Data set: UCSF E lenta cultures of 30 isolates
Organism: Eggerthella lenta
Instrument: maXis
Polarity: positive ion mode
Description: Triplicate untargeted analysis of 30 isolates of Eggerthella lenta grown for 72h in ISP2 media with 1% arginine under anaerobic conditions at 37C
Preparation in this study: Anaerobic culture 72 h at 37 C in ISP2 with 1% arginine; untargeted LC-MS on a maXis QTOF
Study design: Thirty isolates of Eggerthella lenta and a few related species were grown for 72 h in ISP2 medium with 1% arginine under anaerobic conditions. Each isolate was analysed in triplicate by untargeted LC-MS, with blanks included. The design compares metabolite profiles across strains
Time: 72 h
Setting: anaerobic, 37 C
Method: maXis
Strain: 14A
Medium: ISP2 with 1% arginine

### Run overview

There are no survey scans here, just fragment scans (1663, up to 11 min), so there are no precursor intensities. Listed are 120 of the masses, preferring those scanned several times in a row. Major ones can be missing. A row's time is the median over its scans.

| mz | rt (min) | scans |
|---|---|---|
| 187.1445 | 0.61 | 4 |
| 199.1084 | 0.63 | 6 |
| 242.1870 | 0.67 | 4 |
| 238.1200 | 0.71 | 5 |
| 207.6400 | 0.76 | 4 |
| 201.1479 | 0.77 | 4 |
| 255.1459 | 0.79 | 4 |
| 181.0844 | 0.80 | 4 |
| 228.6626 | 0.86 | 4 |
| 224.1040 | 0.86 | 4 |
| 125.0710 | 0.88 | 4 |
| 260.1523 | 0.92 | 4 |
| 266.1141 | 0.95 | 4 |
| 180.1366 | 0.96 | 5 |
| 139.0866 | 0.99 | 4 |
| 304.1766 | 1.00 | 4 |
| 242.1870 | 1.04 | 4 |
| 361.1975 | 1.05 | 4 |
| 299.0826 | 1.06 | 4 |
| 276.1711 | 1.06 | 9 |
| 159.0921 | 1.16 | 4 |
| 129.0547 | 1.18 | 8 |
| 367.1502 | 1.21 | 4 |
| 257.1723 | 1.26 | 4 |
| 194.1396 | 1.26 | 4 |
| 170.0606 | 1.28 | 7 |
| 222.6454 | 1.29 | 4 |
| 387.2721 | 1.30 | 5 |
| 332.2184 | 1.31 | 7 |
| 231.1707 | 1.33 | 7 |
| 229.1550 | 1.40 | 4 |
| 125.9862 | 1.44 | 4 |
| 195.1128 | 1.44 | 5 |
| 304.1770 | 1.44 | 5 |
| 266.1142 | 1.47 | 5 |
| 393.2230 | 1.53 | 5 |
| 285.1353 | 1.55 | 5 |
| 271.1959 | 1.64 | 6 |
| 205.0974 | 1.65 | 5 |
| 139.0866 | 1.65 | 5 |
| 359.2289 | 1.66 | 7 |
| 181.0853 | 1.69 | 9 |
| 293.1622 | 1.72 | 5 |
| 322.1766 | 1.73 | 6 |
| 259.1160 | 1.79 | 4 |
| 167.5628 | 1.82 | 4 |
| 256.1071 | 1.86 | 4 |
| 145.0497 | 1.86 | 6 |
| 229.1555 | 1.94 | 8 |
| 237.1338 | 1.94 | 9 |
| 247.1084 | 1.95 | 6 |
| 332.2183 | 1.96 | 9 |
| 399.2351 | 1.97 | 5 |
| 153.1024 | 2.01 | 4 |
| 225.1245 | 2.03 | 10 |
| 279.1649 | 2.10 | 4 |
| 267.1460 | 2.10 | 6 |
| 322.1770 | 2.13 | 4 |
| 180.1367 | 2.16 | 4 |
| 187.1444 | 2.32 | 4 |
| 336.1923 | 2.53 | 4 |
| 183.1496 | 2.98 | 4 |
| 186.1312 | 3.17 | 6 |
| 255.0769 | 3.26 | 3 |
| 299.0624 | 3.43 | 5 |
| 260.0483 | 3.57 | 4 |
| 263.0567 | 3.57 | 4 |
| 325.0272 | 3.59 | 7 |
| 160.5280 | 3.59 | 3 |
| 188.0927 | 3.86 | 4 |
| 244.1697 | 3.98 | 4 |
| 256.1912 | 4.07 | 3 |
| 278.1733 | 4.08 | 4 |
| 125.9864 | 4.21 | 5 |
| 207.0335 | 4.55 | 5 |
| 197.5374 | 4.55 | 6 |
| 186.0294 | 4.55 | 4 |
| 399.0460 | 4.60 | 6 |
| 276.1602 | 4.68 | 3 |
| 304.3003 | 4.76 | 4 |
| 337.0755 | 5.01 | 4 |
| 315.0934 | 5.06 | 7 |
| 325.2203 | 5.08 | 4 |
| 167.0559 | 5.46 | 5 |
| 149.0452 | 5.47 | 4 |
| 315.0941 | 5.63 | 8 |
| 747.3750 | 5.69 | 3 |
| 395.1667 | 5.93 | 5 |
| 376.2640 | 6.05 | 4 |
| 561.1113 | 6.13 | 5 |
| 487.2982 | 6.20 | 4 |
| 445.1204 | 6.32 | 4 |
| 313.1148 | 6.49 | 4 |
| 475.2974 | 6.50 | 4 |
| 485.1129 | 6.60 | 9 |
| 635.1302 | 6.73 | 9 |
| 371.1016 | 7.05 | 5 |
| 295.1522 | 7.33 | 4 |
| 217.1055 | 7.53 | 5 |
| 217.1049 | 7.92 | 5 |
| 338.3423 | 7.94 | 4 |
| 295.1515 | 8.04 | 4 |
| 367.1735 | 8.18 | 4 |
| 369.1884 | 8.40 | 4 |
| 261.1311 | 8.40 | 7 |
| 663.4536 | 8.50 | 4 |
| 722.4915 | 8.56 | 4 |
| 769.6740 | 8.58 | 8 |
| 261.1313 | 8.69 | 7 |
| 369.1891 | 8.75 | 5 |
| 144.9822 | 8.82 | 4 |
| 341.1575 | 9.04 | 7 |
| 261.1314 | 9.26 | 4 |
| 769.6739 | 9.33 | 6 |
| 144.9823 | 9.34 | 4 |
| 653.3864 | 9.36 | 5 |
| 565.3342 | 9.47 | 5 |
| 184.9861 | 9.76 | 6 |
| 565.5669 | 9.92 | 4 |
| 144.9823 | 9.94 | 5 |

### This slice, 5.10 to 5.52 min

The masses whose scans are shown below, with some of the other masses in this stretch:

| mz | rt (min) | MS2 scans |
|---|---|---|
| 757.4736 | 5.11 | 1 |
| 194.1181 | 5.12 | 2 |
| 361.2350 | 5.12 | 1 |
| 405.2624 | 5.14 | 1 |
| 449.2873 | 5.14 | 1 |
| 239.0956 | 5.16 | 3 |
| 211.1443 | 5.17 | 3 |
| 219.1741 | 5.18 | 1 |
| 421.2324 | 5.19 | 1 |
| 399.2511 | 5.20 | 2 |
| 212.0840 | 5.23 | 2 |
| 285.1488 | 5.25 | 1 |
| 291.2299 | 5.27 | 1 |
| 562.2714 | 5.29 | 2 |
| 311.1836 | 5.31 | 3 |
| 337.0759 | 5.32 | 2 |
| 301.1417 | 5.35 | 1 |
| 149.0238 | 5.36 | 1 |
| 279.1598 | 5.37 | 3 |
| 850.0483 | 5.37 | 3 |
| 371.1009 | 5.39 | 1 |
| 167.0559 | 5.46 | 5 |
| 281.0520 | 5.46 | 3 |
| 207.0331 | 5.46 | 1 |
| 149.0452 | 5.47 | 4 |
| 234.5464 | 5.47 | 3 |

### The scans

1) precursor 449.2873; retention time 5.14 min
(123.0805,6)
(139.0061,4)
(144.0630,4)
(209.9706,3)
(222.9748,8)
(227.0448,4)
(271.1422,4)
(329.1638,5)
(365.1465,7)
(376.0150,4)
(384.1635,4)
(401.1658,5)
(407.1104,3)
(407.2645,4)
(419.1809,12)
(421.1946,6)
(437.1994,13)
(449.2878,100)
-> Formula: undetermined. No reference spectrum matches.

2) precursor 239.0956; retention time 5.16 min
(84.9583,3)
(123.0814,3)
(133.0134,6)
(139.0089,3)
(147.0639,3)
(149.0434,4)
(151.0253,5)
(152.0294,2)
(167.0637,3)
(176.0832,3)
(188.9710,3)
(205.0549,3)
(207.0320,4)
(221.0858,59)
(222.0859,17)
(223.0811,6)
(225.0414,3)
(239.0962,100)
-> Likely siloxane background ion.

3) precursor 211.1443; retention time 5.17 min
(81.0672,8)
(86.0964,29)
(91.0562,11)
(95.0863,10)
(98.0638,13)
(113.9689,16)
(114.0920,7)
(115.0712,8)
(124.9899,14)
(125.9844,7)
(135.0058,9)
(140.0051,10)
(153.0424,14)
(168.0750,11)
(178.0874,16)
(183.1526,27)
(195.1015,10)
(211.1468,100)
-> Small ions: 114.0920 C6H12NO+, 95.0863 C7H11+, 86.0964 C5H12N+. Formula: undetermined. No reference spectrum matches.

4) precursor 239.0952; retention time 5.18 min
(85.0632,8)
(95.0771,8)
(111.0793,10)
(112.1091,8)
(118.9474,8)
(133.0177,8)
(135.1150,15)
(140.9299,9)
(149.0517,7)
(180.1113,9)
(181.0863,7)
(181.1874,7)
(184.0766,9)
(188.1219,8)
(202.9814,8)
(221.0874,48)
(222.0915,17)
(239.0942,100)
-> Likely siloxane background ion. This scan alone may not settle the call.

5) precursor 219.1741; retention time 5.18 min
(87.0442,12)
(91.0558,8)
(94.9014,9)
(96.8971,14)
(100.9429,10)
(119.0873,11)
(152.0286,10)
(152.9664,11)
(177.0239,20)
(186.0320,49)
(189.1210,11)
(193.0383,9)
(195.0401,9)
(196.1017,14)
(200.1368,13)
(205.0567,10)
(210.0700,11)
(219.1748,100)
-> Best ion formula, uncertain: C15H23O+. This scan alone may not settle the call. Some main peaks are unassigned, so the spectrum may be mixed.

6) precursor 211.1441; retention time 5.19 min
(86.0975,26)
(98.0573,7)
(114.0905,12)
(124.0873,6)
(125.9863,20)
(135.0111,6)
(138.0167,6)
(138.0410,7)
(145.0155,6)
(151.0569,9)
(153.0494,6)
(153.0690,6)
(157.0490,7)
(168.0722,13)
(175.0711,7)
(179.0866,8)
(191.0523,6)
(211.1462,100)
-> Small ions: 86.0975 C5H12N+. Formula: undetermined. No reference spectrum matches.

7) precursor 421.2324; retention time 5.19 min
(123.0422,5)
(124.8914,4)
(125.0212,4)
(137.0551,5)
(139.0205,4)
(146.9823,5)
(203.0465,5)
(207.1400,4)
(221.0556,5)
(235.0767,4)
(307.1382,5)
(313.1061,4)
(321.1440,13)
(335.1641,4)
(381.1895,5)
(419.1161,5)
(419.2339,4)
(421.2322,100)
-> [M+Na]+ of C18H39O7P; best candidate, uncertain: Tri(butoxyethyl)phosphate, CCCCOCCOP(=O)(OCCOCCCC)OCCOCCCC.

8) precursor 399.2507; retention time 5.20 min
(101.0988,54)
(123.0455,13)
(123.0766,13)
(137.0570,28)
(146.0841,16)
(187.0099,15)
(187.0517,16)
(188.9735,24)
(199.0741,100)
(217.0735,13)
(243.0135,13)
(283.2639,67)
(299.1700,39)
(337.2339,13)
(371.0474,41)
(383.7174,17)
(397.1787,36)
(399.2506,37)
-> Elutes with scan 7, and the two masses fit one molecule, C18H39O7P, as [M+Na]+ there and [M+H]+ here. [M+H]+ of C18H39O7P; best candidate, uncertain: Tri(butoxyethyl)phosphate, CCCCOCCOP(=O)(OCCOCCCC)OCCOCCCC. Some main peaks are unassigned, so the spectrum may be mixed.

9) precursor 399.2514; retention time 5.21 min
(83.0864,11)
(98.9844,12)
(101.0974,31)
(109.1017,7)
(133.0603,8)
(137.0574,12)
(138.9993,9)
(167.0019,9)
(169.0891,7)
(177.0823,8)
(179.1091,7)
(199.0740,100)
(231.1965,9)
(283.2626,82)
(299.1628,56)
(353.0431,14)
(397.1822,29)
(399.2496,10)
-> Appears at about the same time as scan 7, and together they fit one molecule, C18H39O7P, as [M+Na]+ there and [M+H]+ here. [M+H]+ of C18H39O7P; best candidate, uncertain: Tri(butoxyethyl)phosphate, CCCCOCCOP(=O)(OCCOCCCC)OCCOCCCC. Likely class: Organic phosphoric acids and derivatives.
Candidates for C18H39O7P [M+H]+, with the chance of each:
Tri(butoxyethyl)phosphate, CCCCOCCOP(=O)(OCCOCCCC)OCCOCCCC 63%
tris[1-(2-methylpropoxy)ethyl] phosphate, CC(C)COC(C)OP(=O)(OC(C)OCC(C)C)OC(C)OCC(C)C 11%
tris[2-(2-methylpropoxy)ethyl] phosphate, CC(C)COCCOP(=O)(OCCOCC(C)C)OCCOCC(C)C 4%
something else 22%
Annotated peaks:
399.2496: C18H40O7P+ precursor
299.1628: C12H28O6P+
231.1965: C13H27O3+
199.0740: C6H16O5P+
109.1017: C8H13+
98.9844: H4O4P+
83.0864: C6H11+

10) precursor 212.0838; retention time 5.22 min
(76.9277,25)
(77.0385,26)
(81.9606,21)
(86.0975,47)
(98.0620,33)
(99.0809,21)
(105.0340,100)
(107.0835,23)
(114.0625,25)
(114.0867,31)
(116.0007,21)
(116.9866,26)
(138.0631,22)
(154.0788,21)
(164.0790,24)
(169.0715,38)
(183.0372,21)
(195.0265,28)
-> Small ions: 99.0809 C6H11O+, 86.0975 C5H12N+, 77.0385 C6H5+. Formula: undetermined. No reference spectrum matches.

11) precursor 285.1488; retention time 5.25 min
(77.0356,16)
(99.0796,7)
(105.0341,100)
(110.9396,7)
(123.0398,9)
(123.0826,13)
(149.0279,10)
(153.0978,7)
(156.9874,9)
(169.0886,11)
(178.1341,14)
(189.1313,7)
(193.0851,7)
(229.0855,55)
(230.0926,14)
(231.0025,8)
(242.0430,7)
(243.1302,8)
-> Best ion formula, uncertain: C18H21O3+.
Annotated peaks:
229.0855: C14H13O3+
193.0851: C11H13O3+
105.0341: C7H5O+
99.0796: C6H11O+

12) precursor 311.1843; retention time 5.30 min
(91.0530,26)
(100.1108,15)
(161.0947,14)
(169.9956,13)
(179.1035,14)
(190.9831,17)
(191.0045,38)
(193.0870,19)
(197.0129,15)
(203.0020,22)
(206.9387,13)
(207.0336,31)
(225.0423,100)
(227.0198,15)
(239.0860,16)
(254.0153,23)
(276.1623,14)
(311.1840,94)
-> Formula: undetermined. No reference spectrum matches.

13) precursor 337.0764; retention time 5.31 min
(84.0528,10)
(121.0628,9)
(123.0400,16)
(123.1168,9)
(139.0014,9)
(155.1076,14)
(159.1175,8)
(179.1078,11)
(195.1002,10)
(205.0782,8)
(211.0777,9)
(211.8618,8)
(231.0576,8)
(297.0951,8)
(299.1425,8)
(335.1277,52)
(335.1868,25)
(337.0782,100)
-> Small ions: 159.1175 C12H15+, 123.1168 C9H15+. Formula: undetermined. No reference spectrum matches.

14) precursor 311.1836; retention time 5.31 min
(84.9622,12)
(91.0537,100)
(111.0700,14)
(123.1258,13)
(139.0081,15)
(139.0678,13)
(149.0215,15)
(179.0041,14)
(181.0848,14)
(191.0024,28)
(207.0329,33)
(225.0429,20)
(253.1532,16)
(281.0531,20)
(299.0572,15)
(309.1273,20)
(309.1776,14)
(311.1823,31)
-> Small ions: 91.0537 C7H7+. Formula: undetermined. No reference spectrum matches.

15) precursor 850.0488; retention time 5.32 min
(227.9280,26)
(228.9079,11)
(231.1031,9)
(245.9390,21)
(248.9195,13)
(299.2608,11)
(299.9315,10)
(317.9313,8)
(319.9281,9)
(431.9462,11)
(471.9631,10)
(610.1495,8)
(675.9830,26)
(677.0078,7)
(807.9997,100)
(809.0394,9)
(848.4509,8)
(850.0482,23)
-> Losses from the precursor: C3H6 to 807.9997. Formula: undetermined. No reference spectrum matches.

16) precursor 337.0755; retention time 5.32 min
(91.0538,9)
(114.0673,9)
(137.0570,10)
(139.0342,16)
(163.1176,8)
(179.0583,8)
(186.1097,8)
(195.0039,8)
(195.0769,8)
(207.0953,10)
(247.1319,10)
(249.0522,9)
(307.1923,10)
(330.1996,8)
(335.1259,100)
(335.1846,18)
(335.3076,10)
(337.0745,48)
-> Small ions: 91.0538 C7H7+. Formula: undetermined. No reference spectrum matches.

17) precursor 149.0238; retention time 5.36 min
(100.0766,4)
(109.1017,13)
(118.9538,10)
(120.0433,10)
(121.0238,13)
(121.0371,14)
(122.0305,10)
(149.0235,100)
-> Best ion formula, uncertain: C8H5O3+.

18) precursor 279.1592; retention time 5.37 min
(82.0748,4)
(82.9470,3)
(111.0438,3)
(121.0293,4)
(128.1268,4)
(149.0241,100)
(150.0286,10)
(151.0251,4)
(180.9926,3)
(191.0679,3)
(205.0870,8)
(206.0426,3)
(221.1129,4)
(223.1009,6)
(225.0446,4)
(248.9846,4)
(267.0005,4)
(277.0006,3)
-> Ion C16H23O4+, likely [M+H]+ of C16H22O4; structure open. Likely class: Benzene and substituted derivatives.
Candidates for C16H22O4 [M+H]+, with the chance of each:
Dibutyl phthalate, CCCCOC(=O)c1ccccc1C(=O)OCCCC 16%
Octyl hydrogen phthalate, CCCCCCCCOC(=O)c1ccccc1C(=O)O 4%
Diisobutyl phthalate, CC(C)COC(=O)c1ccccc1C(=O)OCC(C)C 4%
Butyl isobutyl phthalate, CCCCOC(=O)c1ccccc1C(=O)OCC(C)C 3%
something else 73%
Annotated peaks:
205.0870: C12H13O3+
149.0241: C8H5O3+

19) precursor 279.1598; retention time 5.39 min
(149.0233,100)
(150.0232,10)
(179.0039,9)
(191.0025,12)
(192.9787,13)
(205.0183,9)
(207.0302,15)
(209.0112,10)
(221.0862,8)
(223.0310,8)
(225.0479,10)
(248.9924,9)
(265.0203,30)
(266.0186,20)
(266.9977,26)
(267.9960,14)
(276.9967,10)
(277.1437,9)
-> Ion formula C16H23O4+; adduct and structure open. Some main peaks are unassigned, so the spectrum may be mixed.

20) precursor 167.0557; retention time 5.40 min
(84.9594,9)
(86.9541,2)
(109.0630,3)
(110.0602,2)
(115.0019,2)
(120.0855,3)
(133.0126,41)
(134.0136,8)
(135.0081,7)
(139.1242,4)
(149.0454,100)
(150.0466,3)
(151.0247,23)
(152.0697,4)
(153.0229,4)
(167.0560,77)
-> Best ion formula, uncertain: C5H11O6+. Another ion of the same compound would help confirm this.
Annotated peaks:
167.0560: C5H11O6+ precursor
151.0247: C4H7O6+
149.0454: C5H9O5+
133.0126: C4H5O5+

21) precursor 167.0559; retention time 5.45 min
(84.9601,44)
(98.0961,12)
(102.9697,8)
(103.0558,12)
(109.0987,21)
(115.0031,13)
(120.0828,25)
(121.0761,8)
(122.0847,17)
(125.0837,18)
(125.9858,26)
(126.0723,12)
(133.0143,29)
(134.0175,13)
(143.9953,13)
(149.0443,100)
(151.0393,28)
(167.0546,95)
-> Likely siloxane background ion. This scan alone may not settle the call.

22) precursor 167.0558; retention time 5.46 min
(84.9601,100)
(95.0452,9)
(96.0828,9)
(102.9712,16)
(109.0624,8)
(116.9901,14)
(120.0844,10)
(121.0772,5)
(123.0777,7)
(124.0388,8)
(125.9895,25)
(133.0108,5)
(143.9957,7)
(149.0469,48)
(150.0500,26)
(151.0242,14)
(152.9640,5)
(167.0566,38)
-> Likely siloxane background ion. This scan alone may not settle the call.

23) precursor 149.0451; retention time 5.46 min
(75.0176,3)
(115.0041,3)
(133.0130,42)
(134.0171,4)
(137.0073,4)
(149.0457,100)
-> Ion C5H9O5+, likely [M+H]+ of C5H8O5; structure open.
Annotated peaks:
149.0457: C5H9O5+ precursor
133.0130: C4H5O5+

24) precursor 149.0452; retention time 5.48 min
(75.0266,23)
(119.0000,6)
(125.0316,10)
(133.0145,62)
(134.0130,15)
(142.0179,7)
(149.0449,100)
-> Ion formula C5H9O5+; adduct and structure open. This scan alone may not settle the call.

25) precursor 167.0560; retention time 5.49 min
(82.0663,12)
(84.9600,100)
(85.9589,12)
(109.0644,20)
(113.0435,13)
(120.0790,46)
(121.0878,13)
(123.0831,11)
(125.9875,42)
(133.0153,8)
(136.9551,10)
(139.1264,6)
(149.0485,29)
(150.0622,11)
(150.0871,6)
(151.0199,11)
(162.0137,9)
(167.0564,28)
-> Likely siloxane background ion. This scan alone may not settle the call.

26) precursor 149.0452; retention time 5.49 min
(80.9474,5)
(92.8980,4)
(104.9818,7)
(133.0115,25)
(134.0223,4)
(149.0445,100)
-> Best ion formula, uncertain: C6H13S2+.

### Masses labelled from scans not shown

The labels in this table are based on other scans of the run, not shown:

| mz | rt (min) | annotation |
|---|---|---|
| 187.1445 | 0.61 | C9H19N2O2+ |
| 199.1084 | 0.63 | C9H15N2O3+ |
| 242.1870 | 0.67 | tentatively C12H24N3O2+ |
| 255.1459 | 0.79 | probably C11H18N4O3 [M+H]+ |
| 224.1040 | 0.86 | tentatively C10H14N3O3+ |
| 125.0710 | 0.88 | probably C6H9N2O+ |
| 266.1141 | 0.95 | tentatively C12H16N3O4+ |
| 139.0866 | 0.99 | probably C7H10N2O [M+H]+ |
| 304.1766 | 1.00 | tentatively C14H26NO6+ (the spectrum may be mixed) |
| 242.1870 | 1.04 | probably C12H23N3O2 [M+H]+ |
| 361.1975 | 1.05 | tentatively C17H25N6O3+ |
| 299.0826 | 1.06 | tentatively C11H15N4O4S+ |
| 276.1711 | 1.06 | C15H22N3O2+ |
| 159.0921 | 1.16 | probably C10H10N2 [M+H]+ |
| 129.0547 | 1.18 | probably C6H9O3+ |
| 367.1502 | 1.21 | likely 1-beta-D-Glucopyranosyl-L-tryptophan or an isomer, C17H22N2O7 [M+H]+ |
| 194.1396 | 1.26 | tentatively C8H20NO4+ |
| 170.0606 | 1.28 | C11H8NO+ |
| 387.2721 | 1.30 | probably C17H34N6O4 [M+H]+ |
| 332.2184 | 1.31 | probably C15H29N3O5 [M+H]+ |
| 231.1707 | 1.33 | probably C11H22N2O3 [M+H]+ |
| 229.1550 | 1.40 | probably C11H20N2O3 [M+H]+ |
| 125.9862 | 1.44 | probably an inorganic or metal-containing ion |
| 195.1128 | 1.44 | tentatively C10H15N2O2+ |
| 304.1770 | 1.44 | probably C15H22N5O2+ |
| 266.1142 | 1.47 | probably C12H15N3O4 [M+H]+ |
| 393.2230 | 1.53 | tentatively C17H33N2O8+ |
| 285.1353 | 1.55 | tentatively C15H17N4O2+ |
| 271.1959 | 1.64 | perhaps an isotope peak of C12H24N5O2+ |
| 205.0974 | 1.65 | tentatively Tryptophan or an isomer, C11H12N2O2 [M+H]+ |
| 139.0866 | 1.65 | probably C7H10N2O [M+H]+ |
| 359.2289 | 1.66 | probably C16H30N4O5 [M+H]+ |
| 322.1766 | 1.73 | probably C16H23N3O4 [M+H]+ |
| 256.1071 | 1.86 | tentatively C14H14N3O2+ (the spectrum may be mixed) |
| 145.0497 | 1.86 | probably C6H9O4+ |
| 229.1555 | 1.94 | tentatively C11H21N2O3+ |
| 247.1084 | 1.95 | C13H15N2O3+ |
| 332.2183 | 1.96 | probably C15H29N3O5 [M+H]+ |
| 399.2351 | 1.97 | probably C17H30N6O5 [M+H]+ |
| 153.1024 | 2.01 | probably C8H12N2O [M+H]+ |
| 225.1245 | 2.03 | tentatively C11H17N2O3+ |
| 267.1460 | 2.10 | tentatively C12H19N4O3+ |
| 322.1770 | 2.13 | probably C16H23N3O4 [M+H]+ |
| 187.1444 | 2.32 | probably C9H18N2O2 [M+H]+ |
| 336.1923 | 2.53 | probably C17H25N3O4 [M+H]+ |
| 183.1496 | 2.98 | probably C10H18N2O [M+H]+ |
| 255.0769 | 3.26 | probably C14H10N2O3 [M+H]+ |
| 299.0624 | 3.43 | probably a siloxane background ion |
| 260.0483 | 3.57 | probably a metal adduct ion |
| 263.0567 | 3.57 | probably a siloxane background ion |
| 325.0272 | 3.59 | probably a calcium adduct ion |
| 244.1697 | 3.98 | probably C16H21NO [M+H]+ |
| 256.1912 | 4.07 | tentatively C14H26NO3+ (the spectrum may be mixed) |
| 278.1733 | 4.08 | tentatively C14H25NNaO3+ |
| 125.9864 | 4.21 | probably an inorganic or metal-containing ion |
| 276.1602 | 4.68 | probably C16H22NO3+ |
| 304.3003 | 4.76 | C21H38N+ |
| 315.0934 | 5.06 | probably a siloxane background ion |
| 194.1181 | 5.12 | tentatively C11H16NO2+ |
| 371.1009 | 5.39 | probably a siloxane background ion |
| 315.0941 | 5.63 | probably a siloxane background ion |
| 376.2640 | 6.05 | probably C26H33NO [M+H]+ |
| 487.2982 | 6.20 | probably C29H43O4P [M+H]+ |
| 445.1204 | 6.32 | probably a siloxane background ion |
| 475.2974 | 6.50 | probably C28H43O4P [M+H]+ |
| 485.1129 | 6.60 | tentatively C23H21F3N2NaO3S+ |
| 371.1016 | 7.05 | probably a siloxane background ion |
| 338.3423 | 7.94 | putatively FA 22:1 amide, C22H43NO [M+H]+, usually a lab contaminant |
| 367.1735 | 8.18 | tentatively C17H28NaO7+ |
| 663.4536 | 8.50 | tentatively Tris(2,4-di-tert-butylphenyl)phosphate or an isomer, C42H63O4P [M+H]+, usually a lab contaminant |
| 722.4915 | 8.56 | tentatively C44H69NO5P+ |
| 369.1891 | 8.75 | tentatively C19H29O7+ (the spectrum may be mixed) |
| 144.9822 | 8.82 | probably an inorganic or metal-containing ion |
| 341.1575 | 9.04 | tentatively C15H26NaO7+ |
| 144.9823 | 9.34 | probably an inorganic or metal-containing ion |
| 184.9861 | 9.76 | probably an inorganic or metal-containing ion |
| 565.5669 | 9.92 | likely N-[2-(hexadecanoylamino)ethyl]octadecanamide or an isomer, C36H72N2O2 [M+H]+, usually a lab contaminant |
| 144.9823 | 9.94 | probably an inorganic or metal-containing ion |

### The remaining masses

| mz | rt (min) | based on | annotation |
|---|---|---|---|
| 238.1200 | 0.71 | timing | probably [M+H-NH3]+ of the molecule that gives 255.1459 (C11H18N4O3) |
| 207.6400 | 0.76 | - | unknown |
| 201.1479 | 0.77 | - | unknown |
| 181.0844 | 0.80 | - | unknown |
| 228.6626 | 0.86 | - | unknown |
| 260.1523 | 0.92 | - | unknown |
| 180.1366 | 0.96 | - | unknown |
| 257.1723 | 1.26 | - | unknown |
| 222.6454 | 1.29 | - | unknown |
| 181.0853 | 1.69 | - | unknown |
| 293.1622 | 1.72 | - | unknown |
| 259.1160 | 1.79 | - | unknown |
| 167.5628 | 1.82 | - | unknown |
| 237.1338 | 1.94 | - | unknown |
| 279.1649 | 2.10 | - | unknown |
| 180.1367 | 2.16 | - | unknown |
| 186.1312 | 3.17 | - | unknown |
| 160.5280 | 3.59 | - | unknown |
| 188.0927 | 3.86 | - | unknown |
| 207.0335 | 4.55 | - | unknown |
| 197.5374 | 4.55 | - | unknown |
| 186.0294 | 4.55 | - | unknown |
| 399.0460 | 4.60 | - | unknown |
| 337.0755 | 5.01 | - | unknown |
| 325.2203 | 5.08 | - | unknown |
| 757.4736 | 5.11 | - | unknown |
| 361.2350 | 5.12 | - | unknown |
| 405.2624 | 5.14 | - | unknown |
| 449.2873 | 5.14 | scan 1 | unknown |
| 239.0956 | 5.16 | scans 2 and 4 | probably a siloxane background ion |
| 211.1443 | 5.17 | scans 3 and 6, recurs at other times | unknown (perhaps background, or a peak's tail) |
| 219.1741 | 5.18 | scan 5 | tentatively C15H23O+ (the spectrum may be mixed) |
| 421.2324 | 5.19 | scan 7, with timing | probably [M+Na]+ of the molecule that gives 399.2511 (tentatively Tri(butoxyethyl)phosphate), usually a lab contaminant |
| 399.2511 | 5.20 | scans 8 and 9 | tentatively Tri(butoxyethyl)phosphate, C18H39O7P [M+H]+ (the spectrum may be mixed), usually a lab contaminant |
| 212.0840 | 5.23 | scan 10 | unknown |
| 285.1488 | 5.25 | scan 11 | tentatively C18H21O3+ |
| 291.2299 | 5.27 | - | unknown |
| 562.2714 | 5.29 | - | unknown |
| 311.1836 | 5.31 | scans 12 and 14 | unknown |
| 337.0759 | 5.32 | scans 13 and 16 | unknown |
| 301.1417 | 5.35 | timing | probably [M+Na]+ of the molecule that gives 279.1598 (C16H22O4) |
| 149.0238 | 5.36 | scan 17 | tentatively C8H5O3+ |
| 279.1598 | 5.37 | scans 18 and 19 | probably C16H22O4 [M+H]+ |
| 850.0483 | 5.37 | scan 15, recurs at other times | unknown (perhaps background, or a peak's tail) |
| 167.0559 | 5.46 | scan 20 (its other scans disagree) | tentatively C5H11O6+ |
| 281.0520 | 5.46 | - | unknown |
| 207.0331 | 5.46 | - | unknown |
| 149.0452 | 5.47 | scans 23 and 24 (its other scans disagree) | probably C5H8O5 [M+H]+ |
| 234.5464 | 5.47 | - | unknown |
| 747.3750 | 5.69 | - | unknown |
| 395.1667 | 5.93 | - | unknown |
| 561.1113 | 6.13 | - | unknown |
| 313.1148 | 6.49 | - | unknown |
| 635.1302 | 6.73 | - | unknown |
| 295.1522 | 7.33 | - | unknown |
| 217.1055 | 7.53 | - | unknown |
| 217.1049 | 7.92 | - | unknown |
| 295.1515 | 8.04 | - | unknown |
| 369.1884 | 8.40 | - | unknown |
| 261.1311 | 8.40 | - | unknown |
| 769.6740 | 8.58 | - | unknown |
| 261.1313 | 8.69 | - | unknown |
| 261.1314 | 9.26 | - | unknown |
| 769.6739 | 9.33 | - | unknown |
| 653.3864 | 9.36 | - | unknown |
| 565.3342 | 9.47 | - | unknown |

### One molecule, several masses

- At 0.79 min, 2 masses probably come from one molecule, C11H18N4O3: 255.1459 [M+H]+ and 238.1200 [M+H-NH3]+.
- At 5.20 min, 2 masses probably come from one molecule, tentatively Tri(butoxyethyl)phosphate (C18H39O7P), usually a lab contaminant: 399.2511 [M+H]+ and 421.2324 [M+Na]+.
- At 5.37 min, 2 masses probably come from one molecule, C16H22O4: 279.1598 [M+H]+ and 301.1417 [M+Na]+.